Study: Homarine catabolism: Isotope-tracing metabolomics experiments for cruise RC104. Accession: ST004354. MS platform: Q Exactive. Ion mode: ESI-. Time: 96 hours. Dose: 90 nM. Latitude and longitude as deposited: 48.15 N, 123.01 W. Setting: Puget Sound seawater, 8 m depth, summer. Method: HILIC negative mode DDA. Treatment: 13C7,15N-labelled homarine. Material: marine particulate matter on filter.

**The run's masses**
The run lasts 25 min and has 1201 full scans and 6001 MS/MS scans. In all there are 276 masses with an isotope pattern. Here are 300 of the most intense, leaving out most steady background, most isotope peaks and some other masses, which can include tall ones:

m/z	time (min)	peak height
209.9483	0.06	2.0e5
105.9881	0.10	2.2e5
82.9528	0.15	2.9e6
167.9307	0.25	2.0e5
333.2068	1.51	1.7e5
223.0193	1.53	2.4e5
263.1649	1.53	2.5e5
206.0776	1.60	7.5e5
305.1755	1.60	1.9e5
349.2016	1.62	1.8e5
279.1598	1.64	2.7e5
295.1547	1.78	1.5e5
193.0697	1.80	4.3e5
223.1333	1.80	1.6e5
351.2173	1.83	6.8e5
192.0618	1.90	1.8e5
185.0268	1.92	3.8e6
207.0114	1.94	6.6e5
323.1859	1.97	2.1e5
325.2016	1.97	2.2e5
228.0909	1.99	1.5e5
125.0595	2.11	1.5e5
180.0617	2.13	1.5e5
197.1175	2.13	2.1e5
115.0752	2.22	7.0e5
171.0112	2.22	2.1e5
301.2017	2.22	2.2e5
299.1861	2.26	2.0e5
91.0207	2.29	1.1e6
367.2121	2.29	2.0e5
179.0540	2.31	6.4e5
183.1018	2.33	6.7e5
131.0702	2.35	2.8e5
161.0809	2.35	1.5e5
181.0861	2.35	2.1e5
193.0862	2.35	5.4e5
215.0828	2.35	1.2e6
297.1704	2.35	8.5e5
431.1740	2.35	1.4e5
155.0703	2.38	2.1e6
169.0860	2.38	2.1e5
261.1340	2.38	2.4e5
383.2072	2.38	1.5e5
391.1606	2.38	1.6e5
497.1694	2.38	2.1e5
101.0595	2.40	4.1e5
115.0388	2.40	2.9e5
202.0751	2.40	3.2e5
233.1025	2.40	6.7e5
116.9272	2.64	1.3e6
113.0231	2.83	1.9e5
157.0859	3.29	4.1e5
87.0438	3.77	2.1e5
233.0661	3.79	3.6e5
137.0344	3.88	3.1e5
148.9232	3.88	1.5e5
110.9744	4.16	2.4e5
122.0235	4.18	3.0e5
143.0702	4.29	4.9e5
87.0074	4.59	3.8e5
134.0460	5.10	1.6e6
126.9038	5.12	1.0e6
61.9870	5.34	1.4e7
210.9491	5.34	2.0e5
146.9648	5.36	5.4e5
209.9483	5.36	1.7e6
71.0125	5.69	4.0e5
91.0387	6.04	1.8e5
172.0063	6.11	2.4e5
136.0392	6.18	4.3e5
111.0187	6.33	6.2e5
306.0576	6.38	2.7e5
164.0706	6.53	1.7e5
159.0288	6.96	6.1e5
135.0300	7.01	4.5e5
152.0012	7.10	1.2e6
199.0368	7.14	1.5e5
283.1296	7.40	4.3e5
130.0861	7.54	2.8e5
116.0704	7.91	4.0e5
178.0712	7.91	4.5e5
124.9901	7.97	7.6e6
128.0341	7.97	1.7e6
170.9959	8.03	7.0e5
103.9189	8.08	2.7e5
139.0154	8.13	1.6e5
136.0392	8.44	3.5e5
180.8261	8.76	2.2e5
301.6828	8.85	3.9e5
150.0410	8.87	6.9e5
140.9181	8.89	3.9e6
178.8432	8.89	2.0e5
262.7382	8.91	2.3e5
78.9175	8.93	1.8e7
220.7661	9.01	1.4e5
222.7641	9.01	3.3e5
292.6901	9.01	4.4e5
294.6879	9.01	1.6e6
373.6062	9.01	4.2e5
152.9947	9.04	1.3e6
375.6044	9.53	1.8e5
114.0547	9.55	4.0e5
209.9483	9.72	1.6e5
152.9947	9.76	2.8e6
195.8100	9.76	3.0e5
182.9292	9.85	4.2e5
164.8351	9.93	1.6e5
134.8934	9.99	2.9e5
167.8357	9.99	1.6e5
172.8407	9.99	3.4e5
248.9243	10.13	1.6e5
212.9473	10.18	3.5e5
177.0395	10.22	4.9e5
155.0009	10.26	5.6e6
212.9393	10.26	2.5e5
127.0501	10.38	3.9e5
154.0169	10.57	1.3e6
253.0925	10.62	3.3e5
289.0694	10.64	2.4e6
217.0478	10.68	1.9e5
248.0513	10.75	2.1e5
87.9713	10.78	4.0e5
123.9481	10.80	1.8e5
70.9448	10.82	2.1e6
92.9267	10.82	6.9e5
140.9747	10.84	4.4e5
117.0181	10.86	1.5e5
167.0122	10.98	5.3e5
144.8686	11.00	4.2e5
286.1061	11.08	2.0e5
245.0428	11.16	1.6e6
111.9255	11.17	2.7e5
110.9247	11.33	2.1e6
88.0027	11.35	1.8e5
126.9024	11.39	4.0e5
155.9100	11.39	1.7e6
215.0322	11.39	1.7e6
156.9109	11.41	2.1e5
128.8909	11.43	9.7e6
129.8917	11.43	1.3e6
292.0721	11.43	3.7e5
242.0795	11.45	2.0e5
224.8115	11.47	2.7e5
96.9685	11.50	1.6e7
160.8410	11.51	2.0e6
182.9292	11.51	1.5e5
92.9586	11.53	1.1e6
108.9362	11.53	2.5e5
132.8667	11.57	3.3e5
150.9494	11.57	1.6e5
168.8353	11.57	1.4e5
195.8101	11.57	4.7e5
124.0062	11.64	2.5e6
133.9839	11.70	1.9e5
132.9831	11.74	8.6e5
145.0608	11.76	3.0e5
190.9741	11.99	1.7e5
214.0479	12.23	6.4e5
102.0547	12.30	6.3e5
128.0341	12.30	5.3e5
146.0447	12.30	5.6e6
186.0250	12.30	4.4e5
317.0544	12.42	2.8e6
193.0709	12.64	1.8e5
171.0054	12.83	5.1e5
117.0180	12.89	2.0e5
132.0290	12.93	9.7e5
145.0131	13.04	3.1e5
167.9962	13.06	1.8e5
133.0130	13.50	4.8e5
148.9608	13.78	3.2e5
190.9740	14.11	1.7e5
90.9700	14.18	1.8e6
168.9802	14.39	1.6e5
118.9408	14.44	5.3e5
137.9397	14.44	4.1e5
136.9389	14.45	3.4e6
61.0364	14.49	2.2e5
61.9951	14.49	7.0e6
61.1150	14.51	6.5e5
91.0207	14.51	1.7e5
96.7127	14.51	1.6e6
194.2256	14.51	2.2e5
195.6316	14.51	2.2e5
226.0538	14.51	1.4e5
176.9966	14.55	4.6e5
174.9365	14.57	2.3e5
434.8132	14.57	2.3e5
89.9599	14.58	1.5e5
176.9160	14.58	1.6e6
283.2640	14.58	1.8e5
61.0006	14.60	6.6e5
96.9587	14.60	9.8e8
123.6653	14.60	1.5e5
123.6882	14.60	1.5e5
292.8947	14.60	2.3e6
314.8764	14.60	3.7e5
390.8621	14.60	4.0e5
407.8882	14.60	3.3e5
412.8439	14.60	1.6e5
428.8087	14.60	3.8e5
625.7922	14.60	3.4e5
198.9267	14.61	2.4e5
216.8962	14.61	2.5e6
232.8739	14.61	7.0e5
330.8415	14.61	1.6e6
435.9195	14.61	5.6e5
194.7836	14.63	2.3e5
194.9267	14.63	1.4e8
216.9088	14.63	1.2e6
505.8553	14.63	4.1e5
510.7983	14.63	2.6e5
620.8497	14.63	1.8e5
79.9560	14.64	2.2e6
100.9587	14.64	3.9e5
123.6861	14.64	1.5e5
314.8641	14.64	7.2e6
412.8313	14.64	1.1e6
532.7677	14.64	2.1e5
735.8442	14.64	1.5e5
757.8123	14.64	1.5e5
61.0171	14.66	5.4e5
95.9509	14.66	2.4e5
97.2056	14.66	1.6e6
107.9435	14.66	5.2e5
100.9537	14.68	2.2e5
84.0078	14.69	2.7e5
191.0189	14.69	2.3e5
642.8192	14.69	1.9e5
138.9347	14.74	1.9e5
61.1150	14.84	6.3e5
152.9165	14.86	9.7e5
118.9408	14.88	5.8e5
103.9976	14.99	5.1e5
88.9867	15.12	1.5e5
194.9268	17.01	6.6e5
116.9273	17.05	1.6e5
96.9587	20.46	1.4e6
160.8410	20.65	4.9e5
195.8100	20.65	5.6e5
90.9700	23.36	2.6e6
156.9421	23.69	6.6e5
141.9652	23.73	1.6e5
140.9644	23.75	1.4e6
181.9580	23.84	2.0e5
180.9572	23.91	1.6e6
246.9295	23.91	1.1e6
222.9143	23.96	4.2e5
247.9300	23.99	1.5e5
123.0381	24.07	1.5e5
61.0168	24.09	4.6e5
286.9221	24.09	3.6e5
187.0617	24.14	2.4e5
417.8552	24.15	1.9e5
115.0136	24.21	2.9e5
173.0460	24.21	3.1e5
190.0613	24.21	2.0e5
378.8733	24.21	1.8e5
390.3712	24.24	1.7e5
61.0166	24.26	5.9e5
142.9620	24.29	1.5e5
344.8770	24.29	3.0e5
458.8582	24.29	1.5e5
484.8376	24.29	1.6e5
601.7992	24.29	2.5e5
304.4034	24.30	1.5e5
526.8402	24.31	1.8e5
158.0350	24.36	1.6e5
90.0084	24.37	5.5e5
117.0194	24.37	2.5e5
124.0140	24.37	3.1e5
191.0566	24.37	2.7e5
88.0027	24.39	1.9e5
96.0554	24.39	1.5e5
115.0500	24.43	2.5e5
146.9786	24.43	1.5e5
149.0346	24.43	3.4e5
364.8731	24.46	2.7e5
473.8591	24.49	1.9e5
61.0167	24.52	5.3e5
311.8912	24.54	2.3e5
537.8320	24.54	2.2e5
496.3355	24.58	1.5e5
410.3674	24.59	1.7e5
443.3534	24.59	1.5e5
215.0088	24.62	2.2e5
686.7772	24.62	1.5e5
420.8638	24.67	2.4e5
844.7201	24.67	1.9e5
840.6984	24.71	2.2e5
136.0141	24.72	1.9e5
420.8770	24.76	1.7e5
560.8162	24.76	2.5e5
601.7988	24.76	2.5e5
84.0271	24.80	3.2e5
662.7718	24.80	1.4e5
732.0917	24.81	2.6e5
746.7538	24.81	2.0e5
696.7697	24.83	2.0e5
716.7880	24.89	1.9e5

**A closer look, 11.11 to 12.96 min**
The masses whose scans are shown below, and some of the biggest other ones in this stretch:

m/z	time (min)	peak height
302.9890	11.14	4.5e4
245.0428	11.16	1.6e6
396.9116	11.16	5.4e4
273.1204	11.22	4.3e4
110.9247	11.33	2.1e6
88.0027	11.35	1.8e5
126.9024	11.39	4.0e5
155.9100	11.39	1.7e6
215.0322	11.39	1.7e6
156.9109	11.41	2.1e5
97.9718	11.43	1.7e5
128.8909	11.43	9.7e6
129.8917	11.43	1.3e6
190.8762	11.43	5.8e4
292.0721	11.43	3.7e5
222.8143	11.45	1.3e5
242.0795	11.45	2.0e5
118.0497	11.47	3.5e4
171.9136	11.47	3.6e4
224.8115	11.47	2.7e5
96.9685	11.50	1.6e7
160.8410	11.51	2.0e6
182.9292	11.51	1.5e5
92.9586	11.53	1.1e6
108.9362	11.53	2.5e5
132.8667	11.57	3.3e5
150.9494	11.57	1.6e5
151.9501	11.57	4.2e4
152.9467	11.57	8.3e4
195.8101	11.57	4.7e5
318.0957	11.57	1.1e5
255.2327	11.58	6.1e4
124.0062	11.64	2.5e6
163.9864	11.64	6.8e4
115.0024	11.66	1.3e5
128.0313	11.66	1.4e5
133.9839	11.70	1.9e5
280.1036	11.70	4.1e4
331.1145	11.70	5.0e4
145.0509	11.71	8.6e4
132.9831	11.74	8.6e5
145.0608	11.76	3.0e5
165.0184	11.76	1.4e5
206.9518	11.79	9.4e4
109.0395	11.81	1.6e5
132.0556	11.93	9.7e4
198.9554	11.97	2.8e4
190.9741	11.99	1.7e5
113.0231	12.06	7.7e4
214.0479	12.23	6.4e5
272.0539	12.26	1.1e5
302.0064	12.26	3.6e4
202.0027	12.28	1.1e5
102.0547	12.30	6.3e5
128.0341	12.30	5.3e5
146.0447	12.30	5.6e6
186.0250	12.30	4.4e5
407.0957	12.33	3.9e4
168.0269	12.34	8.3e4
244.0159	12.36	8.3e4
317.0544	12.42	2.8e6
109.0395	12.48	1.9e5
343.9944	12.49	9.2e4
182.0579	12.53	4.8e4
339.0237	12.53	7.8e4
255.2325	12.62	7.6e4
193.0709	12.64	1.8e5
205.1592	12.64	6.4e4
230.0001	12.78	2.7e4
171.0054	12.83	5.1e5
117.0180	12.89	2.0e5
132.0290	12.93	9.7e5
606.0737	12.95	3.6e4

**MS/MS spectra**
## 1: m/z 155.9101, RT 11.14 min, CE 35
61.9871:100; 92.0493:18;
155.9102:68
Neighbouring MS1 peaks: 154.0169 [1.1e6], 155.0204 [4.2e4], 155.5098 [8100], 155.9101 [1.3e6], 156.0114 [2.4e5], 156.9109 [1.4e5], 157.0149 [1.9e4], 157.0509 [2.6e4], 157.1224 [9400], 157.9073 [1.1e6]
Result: Reads as inorganic or metal-containing ion. Confidence 0.80.

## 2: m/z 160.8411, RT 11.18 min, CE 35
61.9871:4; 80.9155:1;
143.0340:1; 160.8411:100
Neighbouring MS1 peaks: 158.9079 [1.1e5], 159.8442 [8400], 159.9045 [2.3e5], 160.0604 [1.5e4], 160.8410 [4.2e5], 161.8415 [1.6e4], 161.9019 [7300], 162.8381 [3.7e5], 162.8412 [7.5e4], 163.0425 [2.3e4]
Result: Reads as inorganic or metal-containing ion. Confidence 0.80.

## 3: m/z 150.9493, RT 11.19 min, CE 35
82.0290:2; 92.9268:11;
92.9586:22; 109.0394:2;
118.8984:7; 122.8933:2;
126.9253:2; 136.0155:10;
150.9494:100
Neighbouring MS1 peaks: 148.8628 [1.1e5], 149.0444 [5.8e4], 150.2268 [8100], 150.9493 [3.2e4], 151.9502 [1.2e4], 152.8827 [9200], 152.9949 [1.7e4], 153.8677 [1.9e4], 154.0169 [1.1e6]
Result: Reads as inorganic or metal-containing ion. Confidence 0.80.

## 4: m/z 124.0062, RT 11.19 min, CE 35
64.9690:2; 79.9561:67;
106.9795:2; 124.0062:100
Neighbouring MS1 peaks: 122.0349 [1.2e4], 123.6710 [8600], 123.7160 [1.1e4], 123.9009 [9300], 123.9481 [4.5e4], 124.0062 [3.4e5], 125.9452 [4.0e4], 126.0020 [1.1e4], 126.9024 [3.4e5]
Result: Reads as inorganic or metal-containing ion. Confidence 0.80.

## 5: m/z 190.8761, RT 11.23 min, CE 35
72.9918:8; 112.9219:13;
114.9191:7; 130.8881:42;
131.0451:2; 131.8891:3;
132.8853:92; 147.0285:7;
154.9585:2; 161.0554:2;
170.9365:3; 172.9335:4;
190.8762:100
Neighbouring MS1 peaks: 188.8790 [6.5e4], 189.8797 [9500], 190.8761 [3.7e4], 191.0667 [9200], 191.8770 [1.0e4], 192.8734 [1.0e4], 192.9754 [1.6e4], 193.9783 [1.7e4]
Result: Reads as inorganic or metal-containing ion. Confidence 0.80.

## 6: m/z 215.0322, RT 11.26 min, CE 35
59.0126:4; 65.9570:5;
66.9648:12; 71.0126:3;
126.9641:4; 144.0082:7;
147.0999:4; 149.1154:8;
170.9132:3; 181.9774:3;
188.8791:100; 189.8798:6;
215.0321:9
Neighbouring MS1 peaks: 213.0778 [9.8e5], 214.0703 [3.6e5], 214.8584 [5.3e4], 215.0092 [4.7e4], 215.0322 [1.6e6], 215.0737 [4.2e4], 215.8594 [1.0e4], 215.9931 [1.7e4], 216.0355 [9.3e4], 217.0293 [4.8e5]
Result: Best ion formula, uncertain: C5H12O7P-. Another ion of the same compound would help confirm this.

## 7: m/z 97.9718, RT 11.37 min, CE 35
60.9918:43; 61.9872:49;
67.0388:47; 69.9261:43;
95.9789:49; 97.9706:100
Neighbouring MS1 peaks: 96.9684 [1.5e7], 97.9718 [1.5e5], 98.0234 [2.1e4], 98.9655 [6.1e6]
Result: Reads as inorganic or metal-containing ion. Confidence 0.65.

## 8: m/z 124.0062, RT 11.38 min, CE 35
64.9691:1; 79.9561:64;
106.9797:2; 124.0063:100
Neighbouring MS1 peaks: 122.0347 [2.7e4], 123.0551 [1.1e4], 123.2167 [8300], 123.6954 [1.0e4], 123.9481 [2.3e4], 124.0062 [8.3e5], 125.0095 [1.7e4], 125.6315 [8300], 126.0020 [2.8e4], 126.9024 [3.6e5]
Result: Reads as inorganic or metal-containing ion. Confidence 0.80.

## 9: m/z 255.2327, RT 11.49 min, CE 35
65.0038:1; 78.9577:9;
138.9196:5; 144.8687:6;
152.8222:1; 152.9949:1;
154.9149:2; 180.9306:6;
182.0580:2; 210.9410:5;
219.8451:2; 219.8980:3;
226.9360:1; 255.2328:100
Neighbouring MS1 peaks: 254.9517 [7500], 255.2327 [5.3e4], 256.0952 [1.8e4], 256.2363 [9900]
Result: Best ion formula, uncertain: C16H31O2-.

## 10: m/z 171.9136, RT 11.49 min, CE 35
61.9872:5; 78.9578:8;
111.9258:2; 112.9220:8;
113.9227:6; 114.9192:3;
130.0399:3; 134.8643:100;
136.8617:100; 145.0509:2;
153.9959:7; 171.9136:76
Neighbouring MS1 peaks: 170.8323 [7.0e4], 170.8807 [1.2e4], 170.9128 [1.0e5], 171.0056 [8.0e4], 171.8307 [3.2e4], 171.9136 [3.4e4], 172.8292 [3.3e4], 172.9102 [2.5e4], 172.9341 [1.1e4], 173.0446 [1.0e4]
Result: Reads as inorganic or metal-containing ion. Confidence 0.80.

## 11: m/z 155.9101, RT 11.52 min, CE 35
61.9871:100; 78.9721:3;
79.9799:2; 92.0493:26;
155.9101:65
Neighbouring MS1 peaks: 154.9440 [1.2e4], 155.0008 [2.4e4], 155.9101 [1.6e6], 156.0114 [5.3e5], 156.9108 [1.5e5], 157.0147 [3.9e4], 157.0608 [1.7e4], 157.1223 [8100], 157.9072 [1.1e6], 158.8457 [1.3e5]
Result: Reads as inorganic or metal-containing ion. Confidence 0.80.

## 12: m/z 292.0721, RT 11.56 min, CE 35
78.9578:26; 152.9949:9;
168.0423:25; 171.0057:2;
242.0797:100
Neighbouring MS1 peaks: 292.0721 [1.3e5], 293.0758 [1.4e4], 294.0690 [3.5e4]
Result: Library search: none. Tentative formulas, best first: C8H20ClNO6P- 0.13.

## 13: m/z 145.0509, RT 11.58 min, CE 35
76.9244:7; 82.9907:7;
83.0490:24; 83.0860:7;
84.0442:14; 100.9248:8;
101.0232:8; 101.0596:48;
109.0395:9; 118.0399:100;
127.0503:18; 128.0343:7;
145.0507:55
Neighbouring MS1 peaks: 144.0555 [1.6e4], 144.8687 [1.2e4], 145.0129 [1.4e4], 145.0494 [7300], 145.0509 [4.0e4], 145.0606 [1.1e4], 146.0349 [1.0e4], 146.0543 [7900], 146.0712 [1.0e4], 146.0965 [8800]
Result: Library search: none. Formula: undetermined. Losses from the precursor: HCN to 118.0399. The spectrum may be mixed.

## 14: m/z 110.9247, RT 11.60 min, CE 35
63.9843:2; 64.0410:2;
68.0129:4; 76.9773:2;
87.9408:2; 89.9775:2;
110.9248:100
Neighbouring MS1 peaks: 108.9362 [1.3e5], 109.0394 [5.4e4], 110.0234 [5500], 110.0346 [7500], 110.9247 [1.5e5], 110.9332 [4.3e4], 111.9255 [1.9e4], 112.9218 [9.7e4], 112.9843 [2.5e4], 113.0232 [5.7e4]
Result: Reads as inorganic or metal-containing ion. Confidence 0.65.

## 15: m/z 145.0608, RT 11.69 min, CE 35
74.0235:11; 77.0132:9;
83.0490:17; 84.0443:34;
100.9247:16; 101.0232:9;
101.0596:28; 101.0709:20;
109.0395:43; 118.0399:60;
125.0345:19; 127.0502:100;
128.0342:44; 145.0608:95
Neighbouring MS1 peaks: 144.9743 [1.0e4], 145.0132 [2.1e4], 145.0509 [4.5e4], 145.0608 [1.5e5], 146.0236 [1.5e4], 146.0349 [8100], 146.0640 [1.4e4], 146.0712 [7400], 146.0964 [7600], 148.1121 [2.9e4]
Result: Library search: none. Formula: undetermined. Losses from the precursor: NH3 to 128.0342, H2O to 127.0502, 2 H2O to 109.0395, CO2 to 101.0709.

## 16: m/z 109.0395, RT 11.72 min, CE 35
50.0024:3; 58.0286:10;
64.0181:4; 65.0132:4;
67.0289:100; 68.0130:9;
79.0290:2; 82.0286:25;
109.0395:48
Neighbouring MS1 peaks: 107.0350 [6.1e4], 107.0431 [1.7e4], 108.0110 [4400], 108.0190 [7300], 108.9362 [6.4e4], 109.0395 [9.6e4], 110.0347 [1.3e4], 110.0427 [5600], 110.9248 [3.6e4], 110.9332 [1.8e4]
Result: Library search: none. Formula: undetermined. Losses from the precursor: HCN to 82.0286, C2H2O to 67.0289.

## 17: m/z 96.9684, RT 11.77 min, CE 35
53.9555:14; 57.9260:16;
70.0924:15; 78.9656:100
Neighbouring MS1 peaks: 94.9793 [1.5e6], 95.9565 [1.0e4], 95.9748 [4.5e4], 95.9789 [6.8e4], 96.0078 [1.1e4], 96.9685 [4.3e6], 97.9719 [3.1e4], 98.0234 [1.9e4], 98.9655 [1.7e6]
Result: Reads as inorganic or metal-containing ion. Confidence 0.65.

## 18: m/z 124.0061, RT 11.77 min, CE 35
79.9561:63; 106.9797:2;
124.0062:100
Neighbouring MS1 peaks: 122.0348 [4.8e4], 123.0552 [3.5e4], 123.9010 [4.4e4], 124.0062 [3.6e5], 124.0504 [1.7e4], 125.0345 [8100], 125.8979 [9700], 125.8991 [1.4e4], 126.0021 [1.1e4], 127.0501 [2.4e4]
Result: Reads as inorganic or metal-containing ion. This scan alone may not settle the call. Confidence 0.71.

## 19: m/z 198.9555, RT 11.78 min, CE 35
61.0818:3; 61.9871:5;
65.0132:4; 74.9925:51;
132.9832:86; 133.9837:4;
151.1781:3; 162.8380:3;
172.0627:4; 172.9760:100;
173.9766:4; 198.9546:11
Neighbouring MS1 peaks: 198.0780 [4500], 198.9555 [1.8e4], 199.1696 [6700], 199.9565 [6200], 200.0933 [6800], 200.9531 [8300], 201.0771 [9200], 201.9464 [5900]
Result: Reads as inorganic or metal-containing ion. Confidence 0.80.

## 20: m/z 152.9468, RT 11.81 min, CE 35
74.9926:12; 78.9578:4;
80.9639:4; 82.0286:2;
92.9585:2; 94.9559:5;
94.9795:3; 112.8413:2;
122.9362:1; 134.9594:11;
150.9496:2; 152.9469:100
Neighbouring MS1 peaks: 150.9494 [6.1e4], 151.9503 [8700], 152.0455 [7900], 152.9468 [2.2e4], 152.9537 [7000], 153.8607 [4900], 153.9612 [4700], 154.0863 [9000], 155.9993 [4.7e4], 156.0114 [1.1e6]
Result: Reads as inorganic or metal-containing ion. Confidence 0.80.

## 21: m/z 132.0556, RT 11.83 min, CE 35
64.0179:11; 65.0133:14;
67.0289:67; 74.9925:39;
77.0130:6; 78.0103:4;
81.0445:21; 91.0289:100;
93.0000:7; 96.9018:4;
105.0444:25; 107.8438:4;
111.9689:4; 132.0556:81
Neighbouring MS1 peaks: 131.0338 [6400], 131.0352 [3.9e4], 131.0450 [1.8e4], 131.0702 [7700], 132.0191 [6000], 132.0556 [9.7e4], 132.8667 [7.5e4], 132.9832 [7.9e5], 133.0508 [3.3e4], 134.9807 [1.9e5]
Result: Best ion formula, uncertain: C7H6N3-. This spectrum alone may not be enough to confirm it.

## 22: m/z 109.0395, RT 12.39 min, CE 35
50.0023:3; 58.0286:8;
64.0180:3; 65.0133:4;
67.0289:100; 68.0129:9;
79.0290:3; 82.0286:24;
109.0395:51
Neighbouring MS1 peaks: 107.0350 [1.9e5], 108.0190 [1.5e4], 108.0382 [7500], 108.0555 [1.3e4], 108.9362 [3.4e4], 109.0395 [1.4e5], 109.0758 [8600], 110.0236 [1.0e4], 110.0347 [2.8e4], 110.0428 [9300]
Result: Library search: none. Formula: undetermined. Losses from the precursor: HCN to 82.0286, C2H2O to 67.0289.

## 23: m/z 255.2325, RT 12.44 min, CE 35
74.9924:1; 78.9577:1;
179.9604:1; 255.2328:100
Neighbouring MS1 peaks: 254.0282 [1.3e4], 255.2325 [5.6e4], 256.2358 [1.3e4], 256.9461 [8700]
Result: Best ion formula, uncertain: C16H31O2-.

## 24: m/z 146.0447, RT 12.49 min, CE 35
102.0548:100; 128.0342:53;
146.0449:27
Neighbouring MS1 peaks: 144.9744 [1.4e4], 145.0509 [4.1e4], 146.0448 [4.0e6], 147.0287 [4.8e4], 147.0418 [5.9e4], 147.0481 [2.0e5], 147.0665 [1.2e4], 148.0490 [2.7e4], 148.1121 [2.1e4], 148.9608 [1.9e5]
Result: The ion is C5H8NO4-. This scan alone may not settle the call.

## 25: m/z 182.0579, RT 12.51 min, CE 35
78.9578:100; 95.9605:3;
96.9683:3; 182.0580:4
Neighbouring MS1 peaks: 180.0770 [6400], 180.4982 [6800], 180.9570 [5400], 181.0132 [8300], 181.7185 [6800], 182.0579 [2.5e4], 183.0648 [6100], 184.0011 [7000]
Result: Reads as inorganic or metal-containing ion. Confidence 0.80.

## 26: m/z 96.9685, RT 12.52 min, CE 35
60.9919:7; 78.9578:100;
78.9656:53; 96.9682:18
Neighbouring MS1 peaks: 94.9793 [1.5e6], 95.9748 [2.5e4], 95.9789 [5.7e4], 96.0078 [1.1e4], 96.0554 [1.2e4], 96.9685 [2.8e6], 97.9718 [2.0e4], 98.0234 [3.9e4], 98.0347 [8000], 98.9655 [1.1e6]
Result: Reads as inorganic or metal-containing ion. Confidence 0.80.

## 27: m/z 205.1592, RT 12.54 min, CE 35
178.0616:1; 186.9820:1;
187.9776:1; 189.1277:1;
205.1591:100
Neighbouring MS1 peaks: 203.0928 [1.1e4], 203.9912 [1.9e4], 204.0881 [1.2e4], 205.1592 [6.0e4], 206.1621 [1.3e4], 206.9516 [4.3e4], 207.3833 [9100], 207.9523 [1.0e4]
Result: The ion is C14H21O-. This scan alone may not settle the call.

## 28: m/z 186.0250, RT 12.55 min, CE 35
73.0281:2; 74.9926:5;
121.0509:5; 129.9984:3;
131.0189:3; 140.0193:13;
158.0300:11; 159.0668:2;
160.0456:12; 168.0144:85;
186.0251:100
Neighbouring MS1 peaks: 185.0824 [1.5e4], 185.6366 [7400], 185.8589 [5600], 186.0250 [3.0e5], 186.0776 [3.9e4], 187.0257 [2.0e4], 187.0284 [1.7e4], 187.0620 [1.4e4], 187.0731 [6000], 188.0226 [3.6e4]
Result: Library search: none. Formula: undetermined. Losses from the precursor: H2O to 168.0144, CO to 158.0300, CH2O2 to 140.0193.

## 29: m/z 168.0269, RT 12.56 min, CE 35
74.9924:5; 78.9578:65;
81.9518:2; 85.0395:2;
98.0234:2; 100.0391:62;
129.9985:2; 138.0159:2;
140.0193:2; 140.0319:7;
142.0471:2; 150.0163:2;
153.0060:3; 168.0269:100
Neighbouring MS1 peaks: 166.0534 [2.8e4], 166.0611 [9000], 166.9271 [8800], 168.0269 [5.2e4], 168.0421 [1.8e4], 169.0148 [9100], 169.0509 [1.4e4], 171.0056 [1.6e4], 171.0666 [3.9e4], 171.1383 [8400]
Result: Elutes with scan 24, and together they fit one molecule, C5H9NO4, as [M-H]- there and [M+Na-2H]- here. So this ion is probably C5H7NNaO4-.

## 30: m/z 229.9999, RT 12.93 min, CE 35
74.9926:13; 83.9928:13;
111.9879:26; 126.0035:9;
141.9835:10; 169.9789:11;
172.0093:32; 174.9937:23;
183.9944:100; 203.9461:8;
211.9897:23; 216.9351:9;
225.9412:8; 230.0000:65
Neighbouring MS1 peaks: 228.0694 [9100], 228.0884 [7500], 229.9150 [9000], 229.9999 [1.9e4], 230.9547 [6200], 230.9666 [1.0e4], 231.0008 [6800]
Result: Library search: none. Formula: undetermined. Losses from the precursor: H2O to 211.9897, CH2O2 to 183.9944, C2H4O2 to 169.9789.

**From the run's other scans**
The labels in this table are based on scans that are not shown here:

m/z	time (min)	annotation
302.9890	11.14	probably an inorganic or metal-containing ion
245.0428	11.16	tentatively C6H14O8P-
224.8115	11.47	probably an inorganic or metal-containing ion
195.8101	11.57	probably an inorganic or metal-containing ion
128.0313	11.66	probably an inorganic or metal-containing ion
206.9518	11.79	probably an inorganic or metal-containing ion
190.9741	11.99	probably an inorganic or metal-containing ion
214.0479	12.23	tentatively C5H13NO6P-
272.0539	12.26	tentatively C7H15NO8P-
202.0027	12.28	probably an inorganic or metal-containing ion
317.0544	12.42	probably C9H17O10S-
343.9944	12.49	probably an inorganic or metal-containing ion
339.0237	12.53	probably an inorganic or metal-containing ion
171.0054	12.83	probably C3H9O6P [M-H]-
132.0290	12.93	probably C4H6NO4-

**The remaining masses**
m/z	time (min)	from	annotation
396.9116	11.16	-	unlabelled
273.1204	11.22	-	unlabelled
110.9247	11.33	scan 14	probably an inorganic or metal-containing ion
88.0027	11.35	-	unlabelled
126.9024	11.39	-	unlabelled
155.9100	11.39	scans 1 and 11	probably an inorganic or metal-containing ion
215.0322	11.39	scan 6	tentatively C5H12O7P-
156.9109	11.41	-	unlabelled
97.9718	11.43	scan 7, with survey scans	probably an isotope peak of 96.9685
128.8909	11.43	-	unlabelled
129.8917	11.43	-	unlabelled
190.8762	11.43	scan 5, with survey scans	probably an isotope peak of 188.8790
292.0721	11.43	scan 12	unlabelled
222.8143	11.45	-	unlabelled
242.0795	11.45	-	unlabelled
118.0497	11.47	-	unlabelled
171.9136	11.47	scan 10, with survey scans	probably an isotope peak of 169.9164
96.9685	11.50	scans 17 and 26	probably an inorganic or metal-containing ion
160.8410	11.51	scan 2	probably an inorganic or metal-containing ion
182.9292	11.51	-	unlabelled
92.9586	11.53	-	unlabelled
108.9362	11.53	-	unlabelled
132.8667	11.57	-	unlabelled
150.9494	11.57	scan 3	probably an inorganic or metal-containing ion
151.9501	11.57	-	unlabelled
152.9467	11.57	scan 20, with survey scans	probably an isotope peak of 150.9494
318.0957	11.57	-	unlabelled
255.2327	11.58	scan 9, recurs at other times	tentatively C16H31O2- (perhaps background, or a peak's tail)
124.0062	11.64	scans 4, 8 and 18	probably an inorganic or metal-containing ion
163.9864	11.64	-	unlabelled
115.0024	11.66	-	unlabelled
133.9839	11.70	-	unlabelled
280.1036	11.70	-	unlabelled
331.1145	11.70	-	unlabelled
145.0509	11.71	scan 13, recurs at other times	unlabelled (perhaps background, or a peak's tail)
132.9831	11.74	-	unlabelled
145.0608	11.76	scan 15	unlabelled
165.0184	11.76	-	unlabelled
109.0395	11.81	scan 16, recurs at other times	unlabelled (perhaps background, or a peak's tail)
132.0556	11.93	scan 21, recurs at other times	tentatively C7H6N3- (perhaps background, or a peak's tail)
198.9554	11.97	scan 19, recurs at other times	probably an inorganic or metal-containing ion (perhaps background, or a peak's tail)
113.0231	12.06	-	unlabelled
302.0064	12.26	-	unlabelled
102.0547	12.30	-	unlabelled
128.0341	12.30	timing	probably [M-H-H2O]- of the molecule that gives 146.0447 (C5H9NO4)
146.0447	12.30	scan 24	probably C5H8NO4-, which with 168.0269 and 128.0341 fits [M-H]- of C5H9NO4
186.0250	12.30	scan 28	unlabelled
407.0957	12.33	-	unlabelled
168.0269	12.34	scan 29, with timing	probably [M+Na-2H]- of the molecule that gives 146.0447 (C5H9NO4)
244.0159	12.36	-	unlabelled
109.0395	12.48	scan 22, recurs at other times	unlabelled (perhaps background, or a peak's tail)
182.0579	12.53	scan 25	probably an inorganic or metal-containing ion
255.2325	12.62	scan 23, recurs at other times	tentatively C16H31O2- (perhaps background, or a peak's tail)
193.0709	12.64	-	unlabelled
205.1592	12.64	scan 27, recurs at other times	probably C14H21O- (perhaps background, or a peak's tail)
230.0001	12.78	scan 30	unlabelled
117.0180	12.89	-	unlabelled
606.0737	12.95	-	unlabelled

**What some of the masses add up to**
- At 12.30 min, 3 masses probably come from one molecule, C5H9NO4: 146.0447 [M-H]-, 168.0269 [M+Na-2H]- and 128.0341 [M-H-H2O]-.